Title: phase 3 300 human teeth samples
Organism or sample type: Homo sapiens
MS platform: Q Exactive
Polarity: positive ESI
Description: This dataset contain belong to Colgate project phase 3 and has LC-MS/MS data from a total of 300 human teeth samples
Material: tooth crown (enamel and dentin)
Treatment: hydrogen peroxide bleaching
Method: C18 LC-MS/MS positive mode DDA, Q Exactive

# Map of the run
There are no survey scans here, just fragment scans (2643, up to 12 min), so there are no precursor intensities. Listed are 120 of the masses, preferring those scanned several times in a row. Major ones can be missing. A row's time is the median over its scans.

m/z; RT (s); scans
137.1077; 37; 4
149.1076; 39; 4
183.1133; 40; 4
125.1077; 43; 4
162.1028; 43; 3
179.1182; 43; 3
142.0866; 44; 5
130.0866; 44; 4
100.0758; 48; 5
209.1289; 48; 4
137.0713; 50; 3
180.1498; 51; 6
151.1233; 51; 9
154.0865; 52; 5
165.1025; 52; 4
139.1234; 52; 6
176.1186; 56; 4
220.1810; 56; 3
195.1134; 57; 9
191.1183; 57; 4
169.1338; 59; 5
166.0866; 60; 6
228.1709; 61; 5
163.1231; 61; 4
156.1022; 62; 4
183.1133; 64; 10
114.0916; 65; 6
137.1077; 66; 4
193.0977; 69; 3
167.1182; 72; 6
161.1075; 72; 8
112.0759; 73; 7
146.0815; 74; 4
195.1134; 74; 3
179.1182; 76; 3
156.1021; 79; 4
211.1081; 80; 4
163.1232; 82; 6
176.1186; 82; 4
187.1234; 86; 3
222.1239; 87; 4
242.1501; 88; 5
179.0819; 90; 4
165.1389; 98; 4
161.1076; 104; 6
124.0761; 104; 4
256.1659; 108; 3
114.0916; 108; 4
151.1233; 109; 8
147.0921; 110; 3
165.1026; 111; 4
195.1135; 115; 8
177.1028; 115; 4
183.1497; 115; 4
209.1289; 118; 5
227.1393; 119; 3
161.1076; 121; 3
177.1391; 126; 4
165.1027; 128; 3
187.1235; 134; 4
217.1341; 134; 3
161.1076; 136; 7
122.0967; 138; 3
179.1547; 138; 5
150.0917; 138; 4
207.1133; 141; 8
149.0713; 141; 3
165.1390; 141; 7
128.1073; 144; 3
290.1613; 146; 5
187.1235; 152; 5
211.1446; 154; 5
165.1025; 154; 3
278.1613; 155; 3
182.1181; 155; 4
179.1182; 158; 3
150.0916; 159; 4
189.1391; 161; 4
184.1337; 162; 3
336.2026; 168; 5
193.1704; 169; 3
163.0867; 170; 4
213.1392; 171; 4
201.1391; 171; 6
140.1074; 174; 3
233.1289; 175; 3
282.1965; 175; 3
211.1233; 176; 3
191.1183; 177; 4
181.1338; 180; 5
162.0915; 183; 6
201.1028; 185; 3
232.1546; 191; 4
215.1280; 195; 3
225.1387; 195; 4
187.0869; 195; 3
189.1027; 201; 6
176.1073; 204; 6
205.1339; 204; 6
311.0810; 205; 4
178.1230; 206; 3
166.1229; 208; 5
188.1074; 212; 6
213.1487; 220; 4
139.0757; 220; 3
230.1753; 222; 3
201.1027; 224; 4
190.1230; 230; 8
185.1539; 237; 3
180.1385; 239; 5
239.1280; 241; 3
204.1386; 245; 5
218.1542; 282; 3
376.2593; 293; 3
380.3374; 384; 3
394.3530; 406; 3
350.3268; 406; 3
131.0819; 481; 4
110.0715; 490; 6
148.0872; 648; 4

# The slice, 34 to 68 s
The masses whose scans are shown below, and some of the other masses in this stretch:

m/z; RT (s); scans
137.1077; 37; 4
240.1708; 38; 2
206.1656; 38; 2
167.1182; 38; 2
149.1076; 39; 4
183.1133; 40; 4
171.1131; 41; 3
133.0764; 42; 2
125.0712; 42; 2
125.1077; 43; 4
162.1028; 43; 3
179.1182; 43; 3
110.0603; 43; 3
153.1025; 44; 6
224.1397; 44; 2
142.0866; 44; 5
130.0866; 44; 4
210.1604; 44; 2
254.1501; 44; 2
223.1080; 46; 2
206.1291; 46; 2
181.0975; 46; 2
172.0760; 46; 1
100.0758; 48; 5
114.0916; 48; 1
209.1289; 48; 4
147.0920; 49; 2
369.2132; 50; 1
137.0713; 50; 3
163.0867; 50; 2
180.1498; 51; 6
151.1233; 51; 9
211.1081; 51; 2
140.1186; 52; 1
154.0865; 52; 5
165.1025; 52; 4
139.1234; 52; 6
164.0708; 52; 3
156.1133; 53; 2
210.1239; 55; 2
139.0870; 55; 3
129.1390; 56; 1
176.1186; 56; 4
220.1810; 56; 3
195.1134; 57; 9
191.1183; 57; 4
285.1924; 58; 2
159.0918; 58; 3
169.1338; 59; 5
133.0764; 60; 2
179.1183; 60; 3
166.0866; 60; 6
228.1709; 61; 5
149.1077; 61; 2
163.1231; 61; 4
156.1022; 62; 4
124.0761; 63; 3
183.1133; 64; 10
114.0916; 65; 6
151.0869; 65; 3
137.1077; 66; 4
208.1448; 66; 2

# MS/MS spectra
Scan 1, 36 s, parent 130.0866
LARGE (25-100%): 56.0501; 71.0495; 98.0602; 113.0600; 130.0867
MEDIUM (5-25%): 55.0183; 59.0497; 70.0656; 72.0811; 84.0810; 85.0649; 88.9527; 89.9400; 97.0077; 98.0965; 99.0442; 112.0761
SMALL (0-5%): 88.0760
The ion is C6H12NO2+.
Peak assignments:
- 130.0867: C6H12NO2+ precursor
- 113.0600: C6H9O2+ (NH3 lost)
- 112.0761: C6H10NO+ (H2O lost)
- 99.0442: C5H7O2+ (CH5N lost)
- 98.0602: C5H8NO+ (CH4O lost)
- 88.0760: C4H10NO+ (C2H2O lost)
- 85.0649: C5H9O+ (CH3NO lost)
- 84.0810: C5H10N+ (CH2O2 lost)
- 72.0811: C4H10N+ (C2H2O2 lost)
- 71.0495: C4H7O+ (C2H5NO lost)
- 70.0656: C4H8N+ (C2H4O2 lost)
- 59.0497: C3H7O+ (C3H5NO lost)
- 56.0501: C3H6N+ (C3H6O2 lost)
- 55.0183: C3H3O+ (C3H9NO lost)

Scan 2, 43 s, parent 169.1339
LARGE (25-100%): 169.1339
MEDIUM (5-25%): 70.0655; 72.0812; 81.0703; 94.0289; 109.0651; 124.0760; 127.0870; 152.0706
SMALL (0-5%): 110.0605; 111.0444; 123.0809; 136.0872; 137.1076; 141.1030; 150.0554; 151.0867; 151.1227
The ion is C9H17N2O+. Possibly formed in the source.
Peak assignments:
- 169.1339: C9H17N2O+ precursor
- 151.1227: C9H15N2+ (H2O lost)
- 141.1030: C7H13N2O+ (C2H4 lost)
- 137.1076: C8H13N2+ (CH4O lost)
- 127.0870: C6H11N2O+ (C3H6 lost)
- 124.0760: C7H10NO+ (C2H7N lost)
- 123.0809: C8H11O+ (CH6N2 lost)
- 110.0605: C6H8NO+ (C3H9N lost)
- 109.0651: C7H9O+ (C2H8N2 lost)
- 81.0703: C6H9+ (C3H8N2O lost)
- 72.0812: C4H10N+ (C5H7NO lost)
- 70.0655: C4H8N+ (C5H9NO lost)

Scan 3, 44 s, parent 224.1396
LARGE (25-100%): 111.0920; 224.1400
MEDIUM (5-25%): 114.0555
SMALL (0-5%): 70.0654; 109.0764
The ion is C11H18N3O2+.
Peak assignments:
- 224.1400: C11H18N3O2+ precursor
- 114.0555: C5H8NO2+
- 111.0920: C6H11N2+
- 109.0764: C6H9N2+
- 70.0654: C4H8N+

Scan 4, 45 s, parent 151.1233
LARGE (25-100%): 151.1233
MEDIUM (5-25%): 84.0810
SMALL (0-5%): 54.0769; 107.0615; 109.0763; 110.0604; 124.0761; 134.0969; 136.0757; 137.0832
The ion is C9H15N2+.
Peak assignments:
- 151.1233: C9H15N2+ precursor
- 134.0969: C9H12N+ (NH3 lost)
- 109.0763: C6H9N2+ (C3H6 lost)
- 107.0615: C6H7N2+ (C3H8 lost)
- 84.0810: C5H10N+ (C4H5N lost)

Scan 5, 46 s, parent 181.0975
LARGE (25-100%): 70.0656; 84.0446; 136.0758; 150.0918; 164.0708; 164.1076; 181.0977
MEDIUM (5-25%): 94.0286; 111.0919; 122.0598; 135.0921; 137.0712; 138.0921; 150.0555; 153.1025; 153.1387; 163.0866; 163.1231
The ion is C9H13N2O2+.
Peak assignments:
- 181.0977: C9H13N2O2+ precursor
- 164.0708: C9H10NO2+ (NH3 lost)
- 163.0866: C9H11N2O+ (H2O lost)
- 153.1025: C8H13N2O+ (CO lost)
- 150.0555: C8H8NO2+ (CH5N lost)
- 138.0921: C8H12NO+ (HNCO lost)
- 137.0712: C7H9N2O+ (C2H4O lost)
- 136.0758: C8H10NO+ (CH3NO lost)
- 135.0921: C8H11N2+ (CH2O2 lost)
- 122.0598: C7H8NO+ (C2H5NO lost)
- 111.0919: C6H11N2+ (C3H2O2 lost)
- 94.0286: C5H4NO+ (C4H9NO lost)
- 84.0446: C4H6NO+ (C5H7NO lost)
- 70.0656: C4H8N+

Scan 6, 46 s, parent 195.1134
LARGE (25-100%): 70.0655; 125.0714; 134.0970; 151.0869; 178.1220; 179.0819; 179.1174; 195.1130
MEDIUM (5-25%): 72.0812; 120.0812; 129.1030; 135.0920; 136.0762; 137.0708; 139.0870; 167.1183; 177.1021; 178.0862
The ion is C10H15N2O2+.
Peak assignments:
- 195.1130: C10H15N2O2+ precursor
- 179.0819: C9H11N2O2+ (CH4 lost)
- 178.0862: C10H12NO2+ (NH3 lost)
- 177.1021: C10H13N2O+ (H2O lost)
- 167.1183: C9H15N2O+ (CO lost)
- 151.0869: C8H11N2O+ (C2H4O lost)
- 139.0870: C7H11N2O+ (C3H4O lost)
- 137.0708: C7H9N2O+ (C3H6O lost)
- 136.0762: C8H10NO+ (C2H5NO lost)
- 135.0920: C8H11N2+ (C2H4O2 lost)
- 134.0970: C9H12N+ (CH3NO2 lost)
- 129.1030: C6H13N2O+ (C4H2O lost)
- 125.0714: C6H9N2O+ (C4H6O lost)
- 120.0812: C8H10N+ (C2H5NO2 lost)
- 72.0812: C4H10N+
- 70.0655: C4H8N+

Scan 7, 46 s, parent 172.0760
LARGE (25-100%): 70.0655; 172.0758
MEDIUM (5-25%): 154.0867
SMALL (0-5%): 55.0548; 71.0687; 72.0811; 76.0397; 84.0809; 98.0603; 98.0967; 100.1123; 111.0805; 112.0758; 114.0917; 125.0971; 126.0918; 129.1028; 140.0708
Ion formula probably C11H10NO+. Another ion of the same compound would help confirm this.

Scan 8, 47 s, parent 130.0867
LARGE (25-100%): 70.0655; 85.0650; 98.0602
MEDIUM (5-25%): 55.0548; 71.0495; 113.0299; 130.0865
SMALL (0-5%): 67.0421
The ion is C6H12NO2+.
Peak assignments:
- 130.0865: C6H12NO2+ precursor
- 98.0602: C5H8NO+ (CH4O lost)
- 85.0650: C5H9O+ (CH3NO lost)
- 71.0495: C4H7O+ (C2H5NO lost)
- 70.0655: C4H8N+ (C2H4O2 lost)
- 55.0548: C4H7+ (C2H5NO2 lost)

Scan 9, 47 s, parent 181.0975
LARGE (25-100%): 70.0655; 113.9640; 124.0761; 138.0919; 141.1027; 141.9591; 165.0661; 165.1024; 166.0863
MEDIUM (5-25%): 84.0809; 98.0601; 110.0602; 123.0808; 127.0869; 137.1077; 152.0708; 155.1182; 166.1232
The ion is C9H13N2O2+. A better scan would help confirm this.
Peak assignments:
- 165.0661: C8H9N2O2+ (CH4 lost)
- 152.0708: C8H10NO2+ (CH3N lost)
- 138.0919: C8H12NO+ (HNCO lost)
- 137.1077: C8H13N2+ (CO2 lost)
- 127.0869: C6H11N2O+ (C3H2O lost)
- 124.0761: C7H10NO+ (C2H3NO lost)
- 123.0808: C8H11O+ (CH2N2O lost)
- 110.0602: C6H8NO+ (C3H5NO lost)
- 98.0601: C5H8NO+ (C4H5NO lost)
- 84.0809: C5H10N+ (C4H3NO2 lost)
- 70.0655: C4H8N+

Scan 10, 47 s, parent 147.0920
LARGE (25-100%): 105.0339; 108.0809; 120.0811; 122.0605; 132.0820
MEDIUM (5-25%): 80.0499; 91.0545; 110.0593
Ion formula probably C9H11N2+. A better scan would help confirm this. Some main peaks are unassigned, so the spectrum may be mixed.

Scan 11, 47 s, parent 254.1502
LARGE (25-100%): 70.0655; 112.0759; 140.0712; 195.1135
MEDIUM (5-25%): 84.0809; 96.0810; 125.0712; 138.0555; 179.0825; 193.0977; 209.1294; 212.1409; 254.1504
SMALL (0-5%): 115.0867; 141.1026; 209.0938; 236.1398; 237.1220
Likely formula C12H19N3O3 ([M+H]+, ion C12H20N3O3+).
Candidates for C12H19N3O3 [M+H]+, with the chance of each:
- 0.49 CC(=O)N1CCCC1C(=O)N1CCCC1C(N)=O
- 0.03 CC=C(NC(=O)C1CCCN1C(C)=O)C(=O)NC
- 0.48 something else
Peak assignments:
- 254.1504: C12H20N3O3+ precursor
- 236.1398: C12H18N3O2+ (H2O lost)
- 209.1294: C11H17N2O2+ (CH3NO lost)
- 195.1135: C10H15N2O2+ (C2H5NO lost)
- 193.0977: C10H13N2O2+ (C2H7NO lost)
- 179.0825: C9H11N2O2+ (C3H9NO lost)
- 141.1026: C7H13N2O+
- 140.0712: C7H10NO2+
- 138.0555: C7H8NO2+
- 125.0712: C6H9N2O+
- 115.0867: C5H11N2O+
- 112.0759: C6H10NO+
- 96.0810: C6H10N+
- 84.0809: C5H10N+
- 70.0655: C4H8N+

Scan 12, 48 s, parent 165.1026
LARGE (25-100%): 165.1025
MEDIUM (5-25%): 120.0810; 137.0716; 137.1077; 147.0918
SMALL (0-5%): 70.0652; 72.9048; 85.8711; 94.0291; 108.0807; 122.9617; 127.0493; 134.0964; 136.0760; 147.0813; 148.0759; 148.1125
The ion is C9H13N2O+. Possibly formed in the source.
Peak assignments:
- 165.1025: C9H13N2O+ precursor
- 148.0759: C9H10NO+ (NH3 lost)
- 147.0918: C9H11N2+ (H2O lost)
- 137.1077: C8H13N2+ (CO lost)
- 137.0716: C7H9N2O+ (C2H4 lost)
- 136.0760: C8H10NO+ (CH3N lost)
- 120.0810: C8H10N+ (CH3NO lost)
- 108.0807: C7H10N+ (C2H3NO lost)
- 94.0291: C5H4NO+ (C4H9N lost)
- 70.0652: C4H8N+ (C5H5NO lost)

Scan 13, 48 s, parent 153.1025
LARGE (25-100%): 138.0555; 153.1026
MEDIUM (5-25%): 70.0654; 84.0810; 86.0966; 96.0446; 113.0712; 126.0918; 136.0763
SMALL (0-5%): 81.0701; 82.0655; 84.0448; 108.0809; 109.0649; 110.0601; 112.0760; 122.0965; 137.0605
The ion is C8H13N2O+.
Peak assignments:
- 153.1026: C8H13N2O+ precursor
- 136.0763: C8H10NO+ (NH3 lost)
- 126.0918: C7H12NO+ (HCN lost)
- 113.0712: C5H9N2O+ (C3H4 lost)
- 112.0760: C6H10NO+ (C2H3N lost)
- 110.0601: C6H8NO+ (C2H5N lost)
- 109.0649: C7H9O+ (CH4N2 lost)
- 108.0809: C7H10N+ (CH3NO lost)
- 96.0446: C5H6NO+ (C3H7N lost)
- 86.0966: C5H12N+ (C3HNO lost)
- 84.0810: C5H10N+ (C3H3NO lost)
- 84.0448: C4H6NO+ (C4H7N lost)
- 82.0655: C5H8N+ (C3H5NO lost)
- 81.0701: C6H9+ (C2H4N2O lost)
- 70.0654: C4H8N+ (C4H5NO lost)

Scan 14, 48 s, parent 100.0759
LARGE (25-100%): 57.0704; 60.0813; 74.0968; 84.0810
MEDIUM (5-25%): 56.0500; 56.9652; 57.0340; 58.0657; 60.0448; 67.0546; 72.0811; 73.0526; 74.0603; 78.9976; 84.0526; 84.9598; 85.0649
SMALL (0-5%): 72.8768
The ion is C5H10NO+.
Candidates, with the chance of each:
- 0.15 Butyl isocyanate, CCCCN=C=O as [M+H]+
- 0.04 Cyclopentenone, O=C1C=CCC1 as [M+NH4]+
- 0.81 something else
Peak assignments:
- 74.0603: C3H8NO+ (C2H2 lost)
- 72.0811: C4H10N+ (CO lost)
- 60.0448: C2H6NO+ (C3H4 lost)
- 58.0657: C3H8N+ (C2H2O lost)
- 57.0704: C4H9+ (HNCO lost)
- 57.0340: C3H5O+ (C2H5N lost)
- 56.0500: C3H6N+ (C2H4O lost)

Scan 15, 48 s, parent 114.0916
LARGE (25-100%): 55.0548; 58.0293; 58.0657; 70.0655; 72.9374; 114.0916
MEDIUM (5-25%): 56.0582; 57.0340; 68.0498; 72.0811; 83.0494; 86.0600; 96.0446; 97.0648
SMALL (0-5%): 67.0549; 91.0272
The ion is C6H12NO+.
Peak assignments:
- 114.0916: C6H12NO+ precursor
- 97.0648: C6H9O+ (NH3 lost)
- 86.0600: C4H8NO+ (C2H4 lost)
- 83.0494: C5H7O+ (CH5N lost)
- 72.0811: C4H10N+ (C2H2O lost)
- 70.0655: C4H8N+ (C2H4O lost)
- 68.0498: C4H6N+ (C2H6O lost)
- 67.0549: C5H7+ (CH5NO lost)
- 58.0657: C3H8N+ (C3H4O lost)
- 58.0293: C2H4NO+ (C4H8 lost)
- 57.0340: C3H5O+ (C3H7N lost)
- 55.0548: C4H7+ (C2H5NO lost)

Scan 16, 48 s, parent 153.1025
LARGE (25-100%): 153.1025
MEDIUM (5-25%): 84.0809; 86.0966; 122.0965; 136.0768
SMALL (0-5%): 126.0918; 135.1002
The ion is C8H13N2O+.
Peak assignments:
- 153.1025: C8H13N2O+ precursor
- 136.0768: C8H10NO+ (NH3 lost)
- 126.0918: C7H12NO+ (HCN lost)
- 86.0966: C5H12N+ (C3HNO lost)
- 84.0809: C5H10N+ (C3H3NO lost)

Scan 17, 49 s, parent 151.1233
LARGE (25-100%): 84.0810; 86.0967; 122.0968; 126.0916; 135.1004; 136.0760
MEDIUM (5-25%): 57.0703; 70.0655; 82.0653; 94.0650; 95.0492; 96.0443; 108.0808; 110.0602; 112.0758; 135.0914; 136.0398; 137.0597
The ion is C9H15N2+.
Peak assignments:
- 135.0914: C8H11N2+ (CH4 lost)
- 122.0968: C8H12N+ (CH3N lost)
- 108.0808: C7H10N+ (C2H5N lost)
- 94.0650: C6H8N+ (C3H7N lost)
- 86.0967: C5H12N+ (C4H3N lost)
- 84.0810: C5H10N+ (C4H5N lost)
- 82.0653: C5H8N+ (C4H7N lost)
- 70.0655: C4H8N+ (C5H7N lost)
- 57.0703: C4H9+ (C5H6N2 lost)

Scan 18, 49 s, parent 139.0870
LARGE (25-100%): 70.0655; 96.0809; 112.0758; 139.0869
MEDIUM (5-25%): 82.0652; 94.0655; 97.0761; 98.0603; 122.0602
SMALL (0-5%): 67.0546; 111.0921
The ion is C7H11N2O+.
Peak assignments:
- 139.0869: C7H11N2O+ precursor
- 122.0602: C7H8NO+ (NH3 lost)
- 112.0758: C6H10NO+ (HCN lost)
- 111.0921: C6H11N2+ (CO lost)
- 98.0603: C5H8NO+ (C2H3N lost)
- 97.0761: C5H9N2+ (C2H2O lost)
- 96.0809: C6H10N+ (HNCO lost)
- 94.0655: C6H8N+ (CH3NO lost)
- 82.0652: C5H8N+ (C2H3NO lost)
- 70.0655: C4H8N+ (C3H3NO lost)
- 67.0546: C5H7+ (C2H4N2O lost)

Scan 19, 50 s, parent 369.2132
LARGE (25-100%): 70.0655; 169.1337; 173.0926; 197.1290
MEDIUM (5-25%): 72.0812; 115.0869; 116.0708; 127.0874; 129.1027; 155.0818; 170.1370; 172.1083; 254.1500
Likely Pro-Val-Gly-Pro, CC(C)C(NC(=O)C1CCCN1)C(=O)NCC(=O)N1CCCC1C(=O)O or a close isomer (C17H28N4O5, [M+H]+). Class: Polypeptides.
Peak assignments:
- 254.1500: C12H20N3O3+
- 197.1290: C10H17N2O2+
- 173.0926: C7H13N2O3+
- 172.1083: C7H14N3O2+
- 169.1337: C9H17N2O+
- 155.0818: C7H11N2O2+
- 129.1027: C6H13N2O+
- 127.0874: C6H11N2O+
- 116.0708: C5H10NO2+
- 115.0869: C5H11N2O+
- 72.0812: C4H10N+
- 70.0655: C4H8N+

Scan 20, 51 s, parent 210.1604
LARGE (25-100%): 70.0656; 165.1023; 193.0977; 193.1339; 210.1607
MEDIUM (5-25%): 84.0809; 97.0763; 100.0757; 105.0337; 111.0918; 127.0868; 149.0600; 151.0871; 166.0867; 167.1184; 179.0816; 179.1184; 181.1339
Ion formula probably C11H20N3O+. A better scan would help confirm this.
Peak assignments:
- 210.1607: C11H20N3O+ precursor
- 193.1339: C11H17N2O+ (NH3 lost)
- 181.1339: C10H17N2O+ (CH3N lost)
- 179.1184: C10H15N2O+ (CH5N lost)
- 167.1184: C9H15N2O+ (C2H5N lost)
- 165.1023: C9H13N2O+ (C2H7N lost)
- 151.0871: C8H11N2O+ (C3H9N lost)
- 127.0868: C6H11N2O+ (C5H9N lost)
- 111.0918: C6H11N2+ (C5H9NO lost)
- 105.0337: C7H5O+
- 100.0757: C5H10NO+
- 97.0763: C5H9N2+
- 84.0809: C5H10N+
- 70.0656: C4H8N+

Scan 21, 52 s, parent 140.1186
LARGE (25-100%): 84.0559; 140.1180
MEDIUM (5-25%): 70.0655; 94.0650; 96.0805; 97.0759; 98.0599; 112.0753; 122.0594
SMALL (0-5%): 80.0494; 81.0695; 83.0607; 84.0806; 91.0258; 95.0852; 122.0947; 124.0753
Likely formula C7H13N3 ([M+H]+, ion C7H14N3+).
Peak assignments:
- 140.1180: C7H14N3+ precursor
- 97.0759: C5H9N2+ (C2H5N lost)
- 96.0805: C6H10N+ (CH4N2 lost)
- 94.0650: C6H8N+ (CH6N2 lost)
- 84.0806: C5H10N+ (C2H4N2 lost)
- 84.0559: C3H6N3+ (C4H8 lost)
- 83.0607: C4H7N2+ (C3H7N lost)
- 81.0695: C6H9+ (CH5N3 lost)
- 80.0494: C5H6N+ (C2H8N2 lost)
- 70.0655: C4H8N+ (C3H6N2 lost)

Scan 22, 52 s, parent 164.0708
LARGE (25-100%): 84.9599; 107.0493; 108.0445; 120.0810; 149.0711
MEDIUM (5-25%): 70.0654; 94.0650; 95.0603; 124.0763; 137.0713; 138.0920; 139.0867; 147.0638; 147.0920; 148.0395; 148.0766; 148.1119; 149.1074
The ion is C9H10NO2+. A better scan would help confirm this. Some main peaks are unassigned, so the spectrum may be mixed.

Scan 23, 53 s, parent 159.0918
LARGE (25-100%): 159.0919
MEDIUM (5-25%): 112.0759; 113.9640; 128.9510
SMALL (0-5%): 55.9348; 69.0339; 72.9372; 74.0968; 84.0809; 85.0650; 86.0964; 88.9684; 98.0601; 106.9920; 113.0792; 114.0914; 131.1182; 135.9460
Ion formula probably C10H11N2+. A better scan would help confirm this.

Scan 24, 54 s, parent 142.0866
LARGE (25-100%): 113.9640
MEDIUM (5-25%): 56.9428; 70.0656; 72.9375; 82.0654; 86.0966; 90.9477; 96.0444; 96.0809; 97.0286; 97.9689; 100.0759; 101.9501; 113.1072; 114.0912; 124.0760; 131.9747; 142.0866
Likely formula C7H11NO2 ([M+H]+, ion C7H12NO2+). Some main peaks are unassigned, so the spectrum may be mixed.

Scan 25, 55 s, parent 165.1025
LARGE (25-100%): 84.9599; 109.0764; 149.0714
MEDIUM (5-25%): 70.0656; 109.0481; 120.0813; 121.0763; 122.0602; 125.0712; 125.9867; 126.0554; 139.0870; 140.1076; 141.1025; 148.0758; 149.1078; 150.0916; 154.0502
The ion is C9H13N2O+. A better scan would help confirm this.

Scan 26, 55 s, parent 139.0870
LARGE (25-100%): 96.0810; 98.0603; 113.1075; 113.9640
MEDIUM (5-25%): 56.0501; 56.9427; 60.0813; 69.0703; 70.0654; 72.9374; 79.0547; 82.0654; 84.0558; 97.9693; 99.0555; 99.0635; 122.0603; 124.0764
Ion formula probably C7H11N2O+.
Peak assignments:
- 122.0603: C7H8NO+ (NH3 lost)
- 99.0555: C4H7N2O+ (C3H4 lost)
- 98.0603: C5H8NO+ (C2H3N lost)
- 96.0810: C6H10N+ (HNCO lost)
- 82.0654: C5H8N+ (C2H3NO lost)
- 79.0547: C6H7+ (CH4N2O lost)
- 70.0654: C4H8N+ (C3H3NO lost)
- 69.0703: C5H9+ (C2H2N2O lost)
- 56.0501: C3H6N+ (C4H5NO lost)

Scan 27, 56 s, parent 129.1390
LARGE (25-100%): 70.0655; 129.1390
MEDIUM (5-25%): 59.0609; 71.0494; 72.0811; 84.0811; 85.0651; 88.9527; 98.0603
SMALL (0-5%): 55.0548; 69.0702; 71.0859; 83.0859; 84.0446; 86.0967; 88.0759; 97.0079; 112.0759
Likely formula C7H16N2 ([M+H]+, ion C7H17N2+).
Peak assignments:
- 129.1390: C7H17N2+ precursor
- 86.0967: C5H12N+ (C2H5N lost)
- 84.0811: C5H10N+ (C2H7N lost)
- 83.0859: C6H11+ (CH6N2 lost)
- 72.0811: C4H10N+ (C3H7N lost)
- 71.0859: C5H11+ (C2H6N2 lost)
- 70.0655: C4H8N+ (C3H9N lost)
- 69.0702: C5H9+ (C2H8N2 lost)
- 59.0609: C2H7N2+ (C5H10 lost)
- 55.0548: C4H7+ (C3H10N2 lost)

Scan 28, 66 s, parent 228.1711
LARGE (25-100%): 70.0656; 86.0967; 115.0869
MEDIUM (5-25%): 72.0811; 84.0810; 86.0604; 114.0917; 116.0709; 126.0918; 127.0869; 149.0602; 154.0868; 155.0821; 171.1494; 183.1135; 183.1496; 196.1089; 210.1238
The ion is C11H22N3O2+.
Peak assignments:
- 183.1496: C10H19N2O+ (CH3NO lost)
- 183.1135: C9H15N2O2+ (C2H7N lost)
- 171.1494: C9H19N2O+ (C2H3NO lost)
- 155.0821: C7H11N2O2+ (C4H11N lost)
- 154.0868: C8H12NO2+ (C3H10N2 lost)
- 127.0869: C6H11N2O+
- 126.0918: C7H12NO+
- 116.0709: C5H10NO2+
- 115.0869: C5H11N2O+
- 114.0917: C6H12NO+
- 86.0967: C5H12N+
- 86.0604: C4H8NO+
- 84.0810: C5H10N+
- 72.0811: C4H10N+
- 70.0656: C4H8N+

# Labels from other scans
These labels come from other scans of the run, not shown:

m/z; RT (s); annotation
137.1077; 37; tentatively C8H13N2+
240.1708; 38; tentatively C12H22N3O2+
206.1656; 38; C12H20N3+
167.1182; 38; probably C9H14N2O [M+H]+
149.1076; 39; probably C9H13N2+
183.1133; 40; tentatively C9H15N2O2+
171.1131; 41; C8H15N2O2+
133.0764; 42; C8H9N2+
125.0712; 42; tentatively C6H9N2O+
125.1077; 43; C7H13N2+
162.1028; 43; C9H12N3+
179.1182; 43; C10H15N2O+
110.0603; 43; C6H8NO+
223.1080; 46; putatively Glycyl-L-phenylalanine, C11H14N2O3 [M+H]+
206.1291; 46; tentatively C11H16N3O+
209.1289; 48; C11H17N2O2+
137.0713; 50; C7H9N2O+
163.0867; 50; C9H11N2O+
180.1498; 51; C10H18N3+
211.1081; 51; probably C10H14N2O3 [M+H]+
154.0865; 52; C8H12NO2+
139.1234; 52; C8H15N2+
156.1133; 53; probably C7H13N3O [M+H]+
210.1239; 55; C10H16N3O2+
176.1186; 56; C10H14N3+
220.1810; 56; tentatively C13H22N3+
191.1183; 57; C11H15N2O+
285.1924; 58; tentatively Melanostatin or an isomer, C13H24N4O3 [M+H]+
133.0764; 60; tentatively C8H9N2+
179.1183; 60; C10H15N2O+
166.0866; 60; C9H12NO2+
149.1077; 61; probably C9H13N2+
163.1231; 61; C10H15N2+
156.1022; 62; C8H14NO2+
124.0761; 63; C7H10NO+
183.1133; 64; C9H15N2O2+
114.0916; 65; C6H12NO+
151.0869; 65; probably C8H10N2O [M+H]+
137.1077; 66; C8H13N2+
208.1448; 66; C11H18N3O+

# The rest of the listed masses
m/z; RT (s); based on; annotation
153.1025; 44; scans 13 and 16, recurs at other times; C8H13N2O+ (perhaps background, or a peak's tail)
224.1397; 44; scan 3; C11H18N3O2+
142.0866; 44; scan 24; probably C7H11NO2 [M+H]+ (the spectrum may be mixed)
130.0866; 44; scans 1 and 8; C6H12NO2+
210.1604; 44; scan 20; tentatively C11H20N3O+
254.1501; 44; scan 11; probably C12H19N3O3 [M+H]+
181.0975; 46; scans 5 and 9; C9H13N2O2+
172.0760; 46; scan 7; tentatively C11H10NO+
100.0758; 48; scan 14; C5H10NO+
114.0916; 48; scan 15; C6H12NO+
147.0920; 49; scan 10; tentatively C9H11N2+ (the spectrum may be mixed)
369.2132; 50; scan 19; likely Pro-Val-Gly-Pro or an isomer, C17H28N4O5 [M+H]+
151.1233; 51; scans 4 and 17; C9H15N2+
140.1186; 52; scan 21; probably C7H13N3 [M+H]+
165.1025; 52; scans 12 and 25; C9H13N2O+
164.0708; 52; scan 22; probably C9H10NO2+ (the spectrum may be mixed)
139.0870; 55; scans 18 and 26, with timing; probably [M+H-NH3]+ of the molecule that gives 156.1133 (C7H13N3O)
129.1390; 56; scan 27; probably C7H16N2 [M+H]+
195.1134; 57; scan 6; C10H15N2O2+
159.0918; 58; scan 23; tentatively C10H11N2+
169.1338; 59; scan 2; C9H17N2O+
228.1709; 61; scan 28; C11H22N3O2+

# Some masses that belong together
- At 53 s, 2 masses probably come from one molecule, C7H13N3O: 156.1133 [M+H]+ and 139.0870 [M+H-NH3]+.